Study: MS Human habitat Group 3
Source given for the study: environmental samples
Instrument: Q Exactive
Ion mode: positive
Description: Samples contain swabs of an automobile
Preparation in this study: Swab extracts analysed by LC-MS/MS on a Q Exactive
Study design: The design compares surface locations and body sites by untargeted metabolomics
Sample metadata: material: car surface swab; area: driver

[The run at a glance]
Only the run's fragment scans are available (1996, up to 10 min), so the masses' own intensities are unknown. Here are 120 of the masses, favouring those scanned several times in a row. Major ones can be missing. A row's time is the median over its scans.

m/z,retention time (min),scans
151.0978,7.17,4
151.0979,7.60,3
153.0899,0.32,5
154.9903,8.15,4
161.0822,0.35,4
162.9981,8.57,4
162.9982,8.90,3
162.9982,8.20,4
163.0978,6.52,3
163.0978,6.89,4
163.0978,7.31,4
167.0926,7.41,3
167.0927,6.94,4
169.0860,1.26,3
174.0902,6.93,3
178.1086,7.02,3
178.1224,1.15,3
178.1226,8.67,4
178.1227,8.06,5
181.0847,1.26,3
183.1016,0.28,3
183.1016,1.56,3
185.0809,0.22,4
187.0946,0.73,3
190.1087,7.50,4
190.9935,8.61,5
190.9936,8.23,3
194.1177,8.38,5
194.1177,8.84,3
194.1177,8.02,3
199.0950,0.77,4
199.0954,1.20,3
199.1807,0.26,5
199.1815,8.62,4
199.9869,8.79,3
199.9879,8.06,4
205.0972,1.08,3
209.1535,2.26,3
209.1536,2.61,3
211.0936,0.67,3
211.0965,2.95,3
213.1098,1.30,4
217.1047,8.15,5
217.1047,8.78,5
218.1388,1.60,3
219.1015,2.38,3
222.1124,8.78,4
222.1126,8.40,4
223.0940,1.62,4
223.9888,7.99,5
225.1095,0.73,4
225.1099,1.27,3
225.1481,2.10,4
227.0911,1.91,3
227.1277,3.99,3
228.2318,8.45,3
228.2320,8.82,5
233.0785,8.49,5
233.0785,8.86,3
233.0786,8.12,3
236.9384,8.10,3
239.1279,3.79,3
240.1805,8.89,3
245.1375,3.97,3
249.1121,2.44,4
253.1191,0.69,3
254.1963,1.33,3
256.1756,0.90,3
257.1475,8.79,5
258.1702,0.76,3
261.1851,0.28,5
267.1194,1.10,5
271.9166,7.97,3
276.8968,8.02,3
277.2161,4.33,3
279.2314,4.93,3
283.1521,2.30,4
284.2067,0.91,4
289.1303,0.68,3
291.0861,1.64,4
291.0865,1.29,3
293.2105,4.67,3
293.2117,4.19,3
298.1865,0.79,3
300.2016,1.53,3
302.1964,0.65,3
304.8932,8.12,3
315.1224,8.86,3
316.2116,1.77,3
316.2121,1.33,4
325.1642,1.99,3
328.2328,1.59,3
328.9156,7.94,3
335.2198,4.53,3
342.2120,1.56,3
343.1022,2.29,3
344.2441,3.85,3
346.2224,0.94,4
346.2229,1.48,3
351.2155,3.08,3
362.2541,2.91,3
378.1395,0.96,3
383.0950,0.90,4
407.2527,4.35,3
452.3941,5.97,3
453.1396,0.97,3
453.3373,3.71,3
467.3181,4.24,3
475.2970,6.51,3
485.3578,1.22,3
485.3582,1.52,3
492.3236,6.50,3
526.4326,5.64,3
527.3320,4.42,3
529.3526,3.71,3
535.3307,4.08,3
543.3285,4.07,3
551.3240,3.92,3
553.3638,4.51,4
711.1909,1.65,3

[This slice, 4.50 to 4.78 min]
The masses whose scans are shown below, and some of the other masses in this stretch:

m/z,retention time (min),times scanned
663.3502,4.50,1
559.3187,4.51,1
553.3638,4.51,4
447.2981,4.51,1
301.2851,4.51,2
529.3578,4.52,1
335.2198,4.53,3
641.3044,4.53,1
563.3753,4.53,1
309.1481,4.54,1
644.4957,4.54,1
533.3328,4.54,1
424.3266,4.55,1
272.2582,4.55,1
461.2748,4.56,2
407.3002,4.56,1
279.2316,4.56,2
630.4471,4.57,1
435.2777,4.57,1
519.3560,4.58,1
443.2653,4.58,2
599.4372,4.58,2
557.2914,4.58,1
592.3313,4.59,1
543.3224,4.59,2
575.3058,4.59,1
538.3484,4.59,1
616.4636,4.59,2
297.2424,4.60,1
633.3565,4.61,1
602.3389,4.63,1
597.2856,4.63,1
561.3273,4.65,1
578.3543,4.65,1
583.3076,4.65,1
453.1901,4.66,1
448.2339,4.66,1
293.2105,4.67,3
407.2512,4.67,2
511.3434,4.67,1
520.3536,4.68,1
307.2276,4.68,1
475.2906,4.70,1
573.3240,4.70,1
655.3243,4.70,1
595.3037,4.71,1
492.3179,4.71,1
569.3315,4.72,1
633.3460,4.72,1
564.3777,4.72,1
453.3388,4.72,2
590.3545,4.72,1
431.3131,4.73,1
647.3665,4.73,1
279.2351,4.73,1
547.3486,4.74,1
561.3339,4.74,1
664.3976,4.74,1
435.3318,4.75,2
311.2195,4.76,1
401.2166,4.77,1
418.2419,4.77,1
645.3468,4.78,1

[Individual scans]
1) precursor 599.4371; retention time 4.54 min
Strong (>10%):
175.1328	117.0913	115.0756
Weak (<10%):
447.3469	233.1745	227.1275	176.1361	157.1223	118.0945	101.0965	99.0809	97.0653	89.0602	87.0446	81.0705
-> Tentatively PPG (10), CC(O)COC(C)COC(C)COC(C)COC(C)COC(C)COC(C)COC(C)COC(C)COC(C)CO (C30H62O11, [M+H]+).
Candidates for C30H62O11 [M+H]+, with the chance of each:
PPG (10), CC(O)COC(C)COC(C)COC(C)COC(C)COC(C)COC(C)COC(C)COC(C)COC(C)CO: 0.51
CC(O)COC(C)COC(C)COC(C)COC(C)COCC(C)OCC(C)OCC(C)OCC(C)OCC(C)O: 0.09
none of these: 0.40
Fragment ions:
233.1745 = C12H25O4+
175.1328 = C9H19O3+
117.0913 = C6H13O2+
115.0756 = C6H11O2+
101.0965 = C6H13O+
99.0809 = C6H11O+

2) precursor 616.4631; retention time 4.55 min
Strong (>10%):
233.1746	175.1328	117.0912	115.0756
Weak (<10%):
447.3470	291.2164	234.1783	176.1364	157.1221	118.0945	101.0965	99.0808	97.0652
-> Elutes with scan 1, and the two masses fit one molecule, C30H62O11, as [M+H]+ there and [M+NH4]+ here. [M+NH4]+ of C30H62O11: PPG (10), CC(O)COC(C)COC(C)COC(C)COC(C)COC(C)COC(C)COC(C)COC(C)COC(C)CO, or an isomer much like it. Likely class: Organooxygen compounds.
Candidates for C30H62O11 [M+NH4]+, with the chance of each:
PPG (10), CC(O)COC(C)COC(C)COC(C)COC(C)COC(C)COC(C)COC(C)COC(C)COC(C)CO: 0.48
CC(O)COC(C)COC(C)COC(C)COC(C)COCC(C)OCC(C)OCC(C)OCC(C)OCC(C)O: 0.10
none of these: 0.42
Fragment ions:
291.2164 = C15H31O5+
233.1746 = C12H25O4+
175.1328 = C9H19O3+
117.0912 = C6H13O2+
115.0756 = C6H11O2+
101.0965 = C6H13O+
99.0808 = C6H11O+

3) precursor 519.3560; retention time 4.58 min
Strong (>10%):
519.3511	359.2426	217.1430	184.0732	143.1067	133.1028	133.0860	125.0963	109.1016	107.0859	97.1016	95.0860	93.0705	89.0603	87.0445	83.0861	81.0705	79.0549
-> Ion formula probably C27H51O9+.
Fragment ions:
519.3511 = precursor
359.2426 = C19H35O6+
217.1430 = C11H21O4+
143.1067 = C8H15O2+
109.1016 = C8H13+
107.0859 = C8H11+
97.1016 = C7H13+
95.0860 = C7H11+
93.0705 = C7H9+
89.0603 = C4H9O2+
87.0445 = C4H7O2+
83.0861 = C6H11+
81.0705 = C6H9+
79.0549 = C6H7+

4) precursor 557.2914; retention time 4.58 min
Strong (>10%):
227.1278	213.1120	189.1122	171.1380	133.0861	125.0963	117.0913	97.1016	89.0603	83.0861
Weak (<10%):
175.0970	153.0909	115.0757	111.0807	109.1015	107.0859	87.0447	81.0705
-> Low-mass fragments fit 117.0913 C6H13O2+, 115.0757 C6H11O2+, 111.0807 C7H11O+, 109.1015 C8H13+, 107.0859 C8H11+, 97.1016 C7H13+, 89.0603 C4H9O2+, 87.0447 C4H7O2+, 83.0861 C6H11+, 81.0705 C6H9+. Commonly read as 89.0603 (polyethylene glycol unit), though other structures fit.

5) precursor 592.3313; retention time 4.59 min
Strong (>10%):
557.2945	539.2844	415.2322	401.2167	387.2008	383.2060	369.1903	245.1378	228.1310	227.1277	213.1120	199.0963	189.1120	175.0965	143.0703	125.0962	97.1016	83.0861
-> Ion formula probably C28H50NO12+.
Fragment ions:
557.2945 = C28H45O11+ (H2O + NH3 lost)
539.2844 = C28H43O10+ (2 H2O + NH3 lost)
415.2322 = C21H35O8+
401.2167 = C20H33O8+
387.2008 = C19H31O8+
383.2060 = C20H31O7+
369.1903 = C19H29O7+
245.1378 = C12H21O5+
227.1277 = C12H19O4+
213.1120 = C11H17O4+
199.0963 = C10H15O4+
189.1120 = C9H17O4+
175.0965 = C8H15O4+
143.0703 = C7H11O3+
97.1016 = C7H13+
83.0861 = C6H11+

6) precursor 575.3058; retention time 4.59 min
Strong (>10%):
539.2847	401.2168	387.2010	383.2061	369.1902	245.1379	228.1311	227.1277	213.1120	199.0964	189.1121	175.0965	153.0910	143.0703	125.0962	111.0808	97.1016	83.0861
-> Ion formula probably C28H47O12+.
Fragment ions:
539.2847 = C28H43O10+ (2 H2O lost)
401.2168 = C20H33O8+
387.2010 = C19H31O8+
383.2061 = C20H31O7+
369.1902 = C19H29O7+
245.1379 = C12H21O5+
227.1277 = C12H19O4+
213.1120 = C11H17O4+
199.0964 = C10H15O4+
189.1121 = C9H17O4+
175.0965 = C8H15O4+
153.0910 = C9H13O2+
143.0703 = C7H11O3+
111.0808 = C7H11O+
97.1016 = C7H13+
83.0861 = C6H11+

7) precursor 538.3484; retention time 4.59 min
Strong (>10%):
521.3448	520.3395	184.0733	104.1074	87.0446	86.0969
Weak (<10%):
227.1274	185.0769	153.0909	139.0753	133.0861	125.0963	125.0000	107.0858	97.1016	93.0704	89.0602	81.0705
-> Tentatively the lipid LPC 18:1;O (C26H52NO8P, [M+H]+).
Fragment ions:
520.3395 = C26H51NO7P+ (H2O lost)
227.1274 = C12H19O4+
184.0733 = C5H15NO4P+
153.0909 = C9H13O2+
139.0753 = C8H11O2+
125.0000 = C2H6O4P+
107.0858 = C8H11+
104.1074 = C5H14NO+
97.1016 = C7H13+
93.0704 = C7H9+
89.0602 = C4H9O2+
87.0446 = C4H7O2+
86.0969 = C5H12N+
81.0705 = C6H9+

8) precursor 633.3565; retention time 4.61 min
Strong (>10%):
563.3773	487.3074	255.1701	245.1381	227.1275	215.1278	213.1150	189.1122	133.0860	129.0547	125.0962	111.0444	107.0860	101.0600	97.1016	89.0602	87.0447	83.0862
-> Low-mass fragments fit 111.0444 C6H7O2+, 107.0860 C8H11+, 101.0600 C5H9O2+, 97.1016 C7H13+, 89.0602 C4H9O2+, 87.0447 C4H7O2+, 83.0862 C6H11+. Commonly read as 89.0602 (polyethylene glycol unit), though other structures fit.

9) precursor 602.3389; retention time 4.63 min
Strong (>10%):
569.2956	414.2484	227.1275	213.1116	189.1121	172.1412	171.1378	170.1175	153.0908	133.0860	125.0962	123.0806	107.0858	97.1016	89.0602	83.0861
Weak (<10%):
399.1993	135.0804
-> Low-mass fragments fit 107.0858 C8H11+, 97.1016 C7H13+, 89.0602 C4H9O2+, 83.0861 C6H11+. Commonly read as 89.0602 (polyethylene glycol unit), though other structures fit.

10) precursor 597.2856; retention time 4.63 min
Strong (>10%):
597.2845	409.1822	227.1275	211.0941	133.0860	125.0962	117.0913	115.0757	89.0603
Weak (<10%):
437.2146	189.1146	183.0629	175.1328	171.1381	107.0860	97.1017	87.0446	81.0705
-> Low-mass fragments fit 117.0913 C6H13O2+, 115.0757 C6H11O2+, 107.0860 C8H11+, 97.1017 C7H13+, 89.0603 C4H9O2+, 87.0446 C4H7O2+, 81.0705 C6H9+. Commonly read as 89.0603 (polyethylene glycol unit), though other structures fit.

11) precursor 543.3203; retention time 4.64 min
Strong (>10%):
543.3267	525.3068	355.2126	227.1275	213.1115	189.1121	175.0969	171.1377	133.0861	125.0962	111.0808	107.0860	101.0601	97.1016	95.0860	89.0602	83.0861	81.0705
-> Candidate ion formulas, none certain: C27H48N2O7P+, score 0.48. Low-mass fragments fit 111.0808 C7H11O+, 107.0860 C8H11+, 101.0601 C5H9O2+, 97.1016 C7H13+, 95.0860 C7H11+, 89.0602 C4H9O2+, 83.0861 C6H11+, 81.0705 C6H9+. Commonly read as 89.0602 (polyethylene glycol unit), though other structures fit.

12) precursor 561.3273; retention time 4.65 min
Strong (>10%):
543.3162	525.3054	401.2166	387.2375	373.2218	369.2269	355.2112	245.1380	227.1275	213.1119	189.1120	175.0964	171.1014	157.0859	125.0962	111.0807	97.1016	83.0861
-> Ion formula probably C28H49O11+.
Fragment ions:
543.3162 = C28H47O10+ (H2O lost)
525.3054 = C28H45O9+ (2 H2O lost)
401.2166 = C20H33O8+
387.2375 = C20H35O7+
373.2218 = C19H33O7+
369.2269 = C20H33O6+
355.2112 = C19H31O6+
245.1380 = C12H21O5+
227.1275 = C12H19O4+
213.1119 = C11H17O4+
189.1120 = C9H17O4+
175.0964 = C8H15O4+
171.1014 = C9H15O3+
157.0859 = C8H13O3+
111.0807 = C7H11O+
97.1016 = C7H13+
83.0861 = C6H11+

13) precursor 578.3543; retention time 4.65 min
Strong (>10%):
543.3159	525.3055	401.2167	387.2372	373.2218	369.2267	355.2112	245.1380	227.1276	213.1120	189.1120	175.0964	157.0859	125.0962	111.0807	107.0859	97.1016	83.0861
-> Ion formula probably C28H52NO11+.
Fragment ions:
543.3159 = C28H47O10+ (H2O + NH3 lost)
525.3055 = C28H45O9+ (2 H2O + NH3 lost)
401.2167 = C20H33O8+
387.2372 = C20H35O7+
373.2218 = C19H33O7+
369.2267 = C20H33O6+
355.2112 = C19H31O6+
245.1380 = C12H21O5+
227.1276 = C12H19O4+
213.1120 = C11H17O4+
189.1120 = C9H17O4+
175.0964 = C8H15O4+
157.0859 = C8H13O3+
111.0807 = C7H11O+
107.0859 = C8H11+
97.1016 = C7H13+
83.0861 = C6H11+

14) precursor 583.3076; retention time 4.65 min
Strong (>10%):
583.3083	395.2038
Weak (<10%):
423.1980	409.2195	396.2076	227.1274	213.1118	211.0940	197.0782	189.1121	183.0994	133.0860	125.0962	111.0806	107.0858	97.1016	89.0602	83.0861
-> Ion formula probably C28H48NaO11+.
Fragment ions:
583.3083 = precursor
423.1980 = C20H32NaO8+
409.2195 = C20H34NaO7+
395.2038 = C19H32NaO7+
227.1274 = C12H19O4+
213.1118 = C11H17O4+
211.0940 = C9H16NaO4+
197.0782 = C8H14NaO4+
189.1121 = C9H17O4+
183.0994 = C8H16NaO3+
111.0806 = C7H11O+
107.0858 = C8H11+
97.1016 = C7H13+
89.0602 = C4H9O2+
83.0861 = C6H11+

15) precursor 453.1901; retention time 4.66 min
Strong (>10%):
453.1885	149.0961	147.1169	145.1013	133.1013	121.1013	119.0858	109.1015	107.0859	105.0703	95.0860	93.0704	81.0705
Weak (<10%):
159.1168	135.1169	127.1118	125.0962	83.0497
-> Candidate ion formulas, none certain: C26H29O7+, score 0.84. Under C26H29O7+: peaks explained: 159.1168 C12H15+, 149.0961 C10H13O+, 147.1169 C11H15+, 145.1013 C11H13+, 135.1169 C10H15+, 127.1118 C8H15O+, 121.1013 C9H13+, 119.0858 C9H11+, 109.1015 C8H13+, 107.0859 C8H11+, 105.0703 C8H9+, 95.0860 C7H11+, 93.0704 C7H9+, 83.0497 C5H7O+, 81.0705 C6H9+.

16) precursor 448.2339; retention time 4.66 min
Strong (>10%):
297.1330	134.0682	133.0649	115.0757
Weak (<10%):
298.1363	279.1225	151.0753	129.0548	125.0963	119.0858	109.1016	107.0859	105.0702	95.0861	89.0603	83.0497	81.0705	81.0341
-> C24H34NO7+; most likely C24H30O7 as [M+NH4]+. No structure assigned.
Fragment ions:
297.1330 = C15H21O6+
279.1225 = C15H19O5+
151.0753 = C9H11O2+
133.0649 = C9H9O+
129.0548 = C6H9O3+
115.0757 = C6H11O2+
107.0859 = C8H11+
95.0861 = C7H11+
81.0705 = C6H9+

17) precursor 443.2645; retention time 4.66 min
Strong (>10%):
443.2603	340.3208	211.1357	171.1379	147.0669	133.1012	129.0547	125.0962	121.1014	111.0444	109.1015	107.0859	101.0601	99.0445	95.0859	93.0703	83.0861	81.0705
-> Candidate ion formulas, none certain: C23H39O8+, score 0.63. Under C23H39O8+: assigned ions: 171.1379 C10H19O2+, 129.0547 C6H9O3+, 121.1014 C9H13+, 111.0444 C6H7O2+, 109.1015 C8H13+, 107.0859 C8H11+, 101.0601 C5H9O2+, 99.0445 C5H7O2+, 95.0859 C7H11+, 93.0703 C7H9+, 83.0861 C6H11+, 81.0705 C6H9+.

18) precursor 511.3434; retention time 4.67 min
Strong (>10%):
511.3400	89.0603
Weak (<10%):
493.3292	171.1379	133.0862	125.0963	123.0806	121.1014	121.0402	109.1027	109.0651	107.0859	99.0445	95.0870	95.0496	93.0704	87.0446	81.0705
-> Low-mass fragments fit 121.1014 C9H13+, 109.0651 C7H9O+, 107.0859 C8H11+, 99.0445 C5H7O2+, 95.0496 C6H7O+, 93.0704 C7H9+, 89.0603 C4H9O2+, 87.0446 C4H7O2+, 81.0705 C6H9+. Commonly read as 89.0603 (polyethylene glycol unit), though other structures fit.

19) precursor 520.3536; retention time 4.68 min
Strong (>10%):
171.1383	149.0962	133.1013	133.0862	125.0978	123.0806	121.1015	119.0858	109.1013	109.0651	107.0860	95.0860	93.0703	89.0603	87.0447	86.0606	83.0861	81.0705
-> Low-mass fragments fit 121.1015 C9H13+, 119.0858 C9H11+, 109.1013 C8H13+, 109.0651 C7H9O+, 107.0860 C8H11+, 95.0860 C7H11+, 93.0703 C7H9+, 89.0603 C4H9O2+, 87.0447 C4H7O2+, 86.0606 C4H8NO+, 83.0861 C6H11+, 81.0705 C6H9+. Commonly read as 89.0603 (polyethylene glycol unit), though other structures fit.

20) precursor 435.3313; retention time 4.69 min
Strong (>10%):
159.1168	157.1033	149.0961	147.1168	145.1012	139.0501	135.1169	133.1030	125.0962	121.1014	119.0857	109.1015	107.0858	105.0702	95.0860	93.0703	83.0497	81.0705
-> Low-mass fragments fit 159.1168 C12H15+, 147.1168 C11H15+, 145.1012 C11H13+, 139.0501 C6H7N2O2+, 135.1169 C10H15+, 121.1014 C9H13+, 119.0857 C9H11+, 109.1015 C8H13+, 107.0858 C8H11+, 105.0702 C8H9+, 95.0860 C7H11+, 93.0703 C7H9+, 83.0497 C5H7O+, 81.0705 C6H9+.

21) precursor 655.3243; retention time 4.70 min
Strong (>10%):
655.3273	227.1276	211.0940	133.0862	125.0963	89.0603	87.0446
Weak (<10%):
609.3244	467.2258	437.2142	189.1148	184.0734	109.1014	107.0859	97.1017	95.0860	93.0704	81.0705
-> Low-mass fragments fit 109.1014 C8H13+, 107.0859 C8H11+, 97.1017 C7H13+, 95.0860 C7H11+, 93.0704 C7H9+, 89.0603 C4H9O2+, 87.0446 C4H7O2+, 81.0705 C6H9+. Commonly read as 89.0603 (polyethylene glycol unit), though other structures fit.

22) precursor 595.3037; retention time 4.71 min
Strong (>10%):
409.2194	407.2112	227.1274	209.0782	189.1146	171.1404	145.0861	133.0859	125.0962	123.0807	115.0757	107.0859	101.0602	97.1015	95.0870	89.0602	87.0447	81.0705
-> Low-mass fragments fit 123.0807 C8H11O+, 115.0757 C6H11O2+, 107.0859 C8H11+, 101.0602 C5H9O2+, 97.1015 C7H13+, 89.0602 C4H9O2+, 87.0447 C4H7O2+, 81.0705 C6H9+. Commonly read as 89.0602 (polyethylene glycol unit), though other structures fit.

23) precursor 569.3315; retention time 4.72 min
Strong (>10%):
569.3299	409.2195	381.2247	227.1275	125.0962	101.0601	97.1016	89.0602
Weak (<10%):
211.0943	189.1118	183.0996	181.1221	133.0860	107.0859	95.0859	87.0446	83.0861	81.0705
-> C28H50NaO10+; most likely C28H50O10 as [M+Na]+. No structure assigned. This ion alone may not settle the call.
Fragment ions:
569.3299 = precursor
409.2195 = C20H34NaO7+
381.2247 = C19H34NaO6+
227.1275 = C12H19O4+
211.0943 = C9H16NaO4+
189.1118 = C9H17O4+
183.0996 = C8H16NaO3+
181.1221 = C11H17O2+
107.0859 = C8H11+
101.0601 = C5H9O2+
97.1016 = C7H13+
95.0859 = C7H11+
89.0602 = C4H9O2+
87.0446 = C4H7O2+
83.0861 = C6H11+
81.0705 = C6H9+

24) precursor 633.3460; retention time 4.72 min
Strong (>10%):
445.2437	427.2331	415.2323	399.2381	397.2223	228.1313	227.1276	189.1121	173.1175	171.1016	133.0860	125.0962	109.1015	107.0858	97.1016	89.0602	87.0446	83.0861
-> Candidate ion formulas, none certain: C31H53O13+, score 0.28. Low-mass fragments fit 109.1015 C8H13+, 107.0858 C8H11+, 97.1016 C7H13+, 89.0602 C4H9O2+, 87.0446 C4H7O2+, 83.0861 C6H11+. Commonly read as 89.0602 (polyethylene glycol unit), though other structures fit.

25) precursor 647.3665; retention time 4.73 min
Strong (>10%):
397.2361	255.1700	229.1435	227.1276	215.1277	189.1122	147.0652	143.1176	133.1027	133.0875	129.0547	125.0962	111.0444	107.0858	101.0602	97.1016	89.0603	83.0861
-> Low-mass fragments fit 111.0444 C6H7O2+, 107.0858 C8H11+, 101.0602 C5H9O2+, 97.1016 C7H13+, 89.0603 C4H9O2+, 83.0861 C6H11+. Commonly read as 89.0603 (polyethylene glycol unit), though other structures fit.

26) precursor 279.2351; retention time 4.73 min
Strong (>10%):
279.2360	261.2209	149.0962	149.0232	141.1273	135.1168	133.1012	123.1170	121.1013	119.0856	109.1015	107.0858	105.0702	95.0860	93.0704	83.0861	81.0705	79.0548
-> Low-mass fragments fit 79.0548 C6H7+.

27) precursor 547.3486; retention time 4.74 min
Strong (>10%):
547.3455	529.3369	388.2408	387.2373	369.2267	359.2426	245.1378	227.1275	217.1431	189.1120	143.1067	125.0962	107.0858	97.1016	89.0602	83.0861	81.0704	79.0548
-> Comes out with scan 23, and the two masses fit one molecule, C28H50O10, as [M+Na]+ there and [M+H]+ here. That would make the ion C28H51O10+.
Fragment ions:
547.3455 = precursor
529.3369 = C28H49O9+ (H2O lost)
387.2373 = C20H35O7+
369.2267 = C20H33O6+
359.2426 = C19H35O6+
245.1378 = C12H21O5+
227.1275 = C12H19O4+
217.1431 = C11H21O4+
189.1120 = C9H17O4+
143.1067 = C8H15O2+
107.0858 = C8H11+
97.1016 = C7H13+
89.0602 = C4H9O2+
83.0861 = C6H11+
81.0704 = C6H9+
79.0548 = C6H7+

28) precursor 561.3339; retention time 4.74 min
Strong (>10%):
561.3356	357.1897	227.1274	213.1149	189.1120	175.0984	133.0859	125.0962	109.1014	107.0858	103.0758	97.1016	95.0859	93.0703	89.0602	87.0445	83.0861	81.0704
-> Low-mass fragments fit 109.1014 C8H13+, 107.0858 C8H11+, 103.0758 C5H11O2+, 97.1016 C7H13+, 95.0859 C7H11+, 93.0703 C7H9+, 89.0602 C4H9O2+, 87.0445 C4H7O2+, 83.0861 C6H11+, 81.0704 C6H9+. Commonly read as 89.0602 (polyethylene glycol unit), though other structures fit.

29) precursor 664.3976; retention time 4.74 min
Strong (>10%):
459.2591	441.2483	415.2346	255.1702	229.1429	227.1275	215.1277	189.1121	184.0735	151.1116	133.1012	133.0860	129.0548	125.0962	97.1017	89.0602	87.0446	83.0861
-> Low-mass fragments fit 97.1017 C7H13+, 89.0602 C4H9O2+, 87.0446 C4H7O2+, 83.0861 C6H11+. Commonly read as 89.0602 (polyethylene glycol unit), though other structures fit.

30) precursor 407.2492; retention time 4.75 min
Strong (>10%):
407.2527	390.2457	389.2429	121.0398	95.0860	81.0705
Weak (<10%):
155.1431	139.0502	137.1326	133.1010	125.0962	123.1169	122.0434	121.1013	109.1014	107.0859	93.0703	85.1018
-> Low-mass fragments fit 139.0502 C6H7N2O2+, 137.1326 C10H17+, 121.1013 C9H13+, 109.1014 C8H13+, 107.0859 C8H11+, 95.0860 C7H11+, 93.0703 C7H9+, 85.1018 C6H13+, 81.0705 C6H9+.

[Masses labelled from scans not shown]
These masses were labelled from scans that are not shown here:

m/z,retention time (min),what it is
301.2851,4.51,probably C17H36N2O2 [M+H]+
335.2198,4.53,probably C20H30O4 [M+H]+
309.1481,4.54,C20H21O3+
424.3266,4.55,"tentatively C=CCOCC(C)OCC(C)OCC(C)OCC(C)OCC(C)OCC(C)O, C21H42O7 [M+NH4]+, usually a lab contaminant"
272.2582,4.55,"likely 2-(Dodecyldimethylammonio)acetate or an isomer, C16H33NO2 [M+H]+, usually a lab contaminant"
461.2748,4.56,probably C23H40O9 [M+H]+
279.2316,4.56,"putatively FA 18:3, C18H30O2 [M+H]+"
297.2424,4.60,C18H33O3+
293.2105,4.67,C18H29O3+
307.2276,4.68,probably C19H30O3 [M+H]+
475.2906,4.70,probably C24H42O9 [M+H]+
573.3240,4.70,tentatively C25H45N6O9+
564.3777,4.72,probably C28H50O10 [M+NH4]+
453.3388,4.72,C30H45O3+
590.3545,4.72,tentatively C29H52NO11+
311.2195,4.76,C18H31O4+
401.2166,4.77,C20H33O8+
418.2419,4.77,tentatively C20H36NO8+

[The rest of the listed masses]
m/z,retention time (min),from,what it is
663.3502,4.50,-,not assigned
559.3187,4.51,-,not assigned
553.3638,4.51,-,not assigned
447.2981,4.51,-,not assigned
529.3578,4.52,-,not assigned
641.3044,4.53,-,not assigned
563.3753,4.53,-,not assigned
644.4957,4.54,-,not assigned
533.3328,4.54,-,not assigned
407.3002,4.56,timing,"probably [M+H]+ of the molecule that gives 424.3266 (tentatively C=CCOCC(C)OCC(C)OCC(C)OCC(C)OCC(C)OCC(C)O), usually a lab contaminant"
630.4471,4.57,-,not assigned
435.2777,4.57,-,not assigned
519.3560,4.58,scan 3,tentatively C27H51O9+
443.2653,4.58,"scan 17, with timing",probably [M+H-H2O]+ of the molecule that gives 461.2748 (C23H40O9)
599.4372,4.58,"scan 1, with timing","probably [M+H]+ of the molecule that gives 616.4636 (PPG (10) or an isomer), usually a lab contaminant"
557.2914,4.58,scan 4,not assigned
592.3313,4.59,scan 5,tentatively C28H50NO12+
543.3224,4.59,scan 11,not assigned
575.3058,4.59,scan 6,tentatively C28H47O12+
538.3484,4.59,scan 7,"tentatively LPC 18:1;O, C26H52NO8P [M+H]+"
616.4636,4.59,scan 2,"PPG (10) or an isomer, C30H62O11 [M+NH4]+, usually a lab contaminant"
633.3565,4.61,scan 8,not assigned
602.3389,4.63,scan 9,not assigned
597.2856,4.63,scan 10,not assigned
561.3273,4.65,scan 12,tentatively C28H49O11+
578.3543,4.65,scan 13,tentatively C28H52NO11+
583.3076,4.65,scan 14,tentatively C28H48NaO11+
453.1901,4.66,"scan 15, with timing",probably [M+Na]+ of the molecule that gives 448.2339 (C24H30O7)
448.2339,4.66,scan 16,probably C24H30O7 [M+NH4]+
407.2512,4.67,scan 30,not assigned
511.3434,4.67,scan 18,not assigned
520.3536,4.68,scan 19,not assigned
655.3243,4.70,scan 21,not assigned
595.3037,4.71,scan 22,not assigned
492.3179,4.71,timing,probably [M+NH4]+ of the molecule that gives 475.2906 (C24H42O9)
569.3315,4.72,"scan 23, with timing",probably [M+Na]+ of the molecule that gives 547.3486 (C28H50O10)
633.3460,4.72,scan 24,not assigned
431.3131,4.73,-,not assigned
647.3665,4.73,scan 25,not assigned
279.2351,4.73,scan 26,not assigned
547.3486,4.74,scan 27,probably C28H50O10 [M+H]+
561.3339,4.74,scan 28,not assigned
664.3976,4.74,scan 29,not assigned
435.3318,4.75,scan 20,not assigned
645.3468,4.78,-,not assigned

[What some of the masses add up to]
- At 4.55 min, 2 masses probably come from one molecule, tentatively C=CCOCC(C)OCC(C)OCC(C)OCC(C)OCC(C)OCC(C)O (C21H42O7), usually a lab contaminant: 424.3266 [M+NH4]+ and 407.3002 [M+H]+.
- At 4.56 min, 2 masses probably come from one molecule, C23H40O9: 461.2748 [M+H]+ and 443.2653 [M+H-H2O]+.
- At 4.59 min, 2 masses probably come from one molecule, PPG (10) or an isomer (C30H62O11), usually a lab contaminant: 616.4636 [M+NH4]+ and 599.4372 [M+H]+.
- At 4.66 min, 2 masses probably come from one molecule, C24H30O7: 448.2339 [M+NH4]+ and 453.1901 [M+Na]+.
- At 4.70 min, 2 masses probably come from one molecule, C24H42O9: 475.2906 [M+H]+ and 492.3179 [M+NH4]+.
- At 4.74 min, 2 masses probably come from one molecule, C28H50O10: 547.3486 [M+H]+ and 569.3315 [M+Na]+.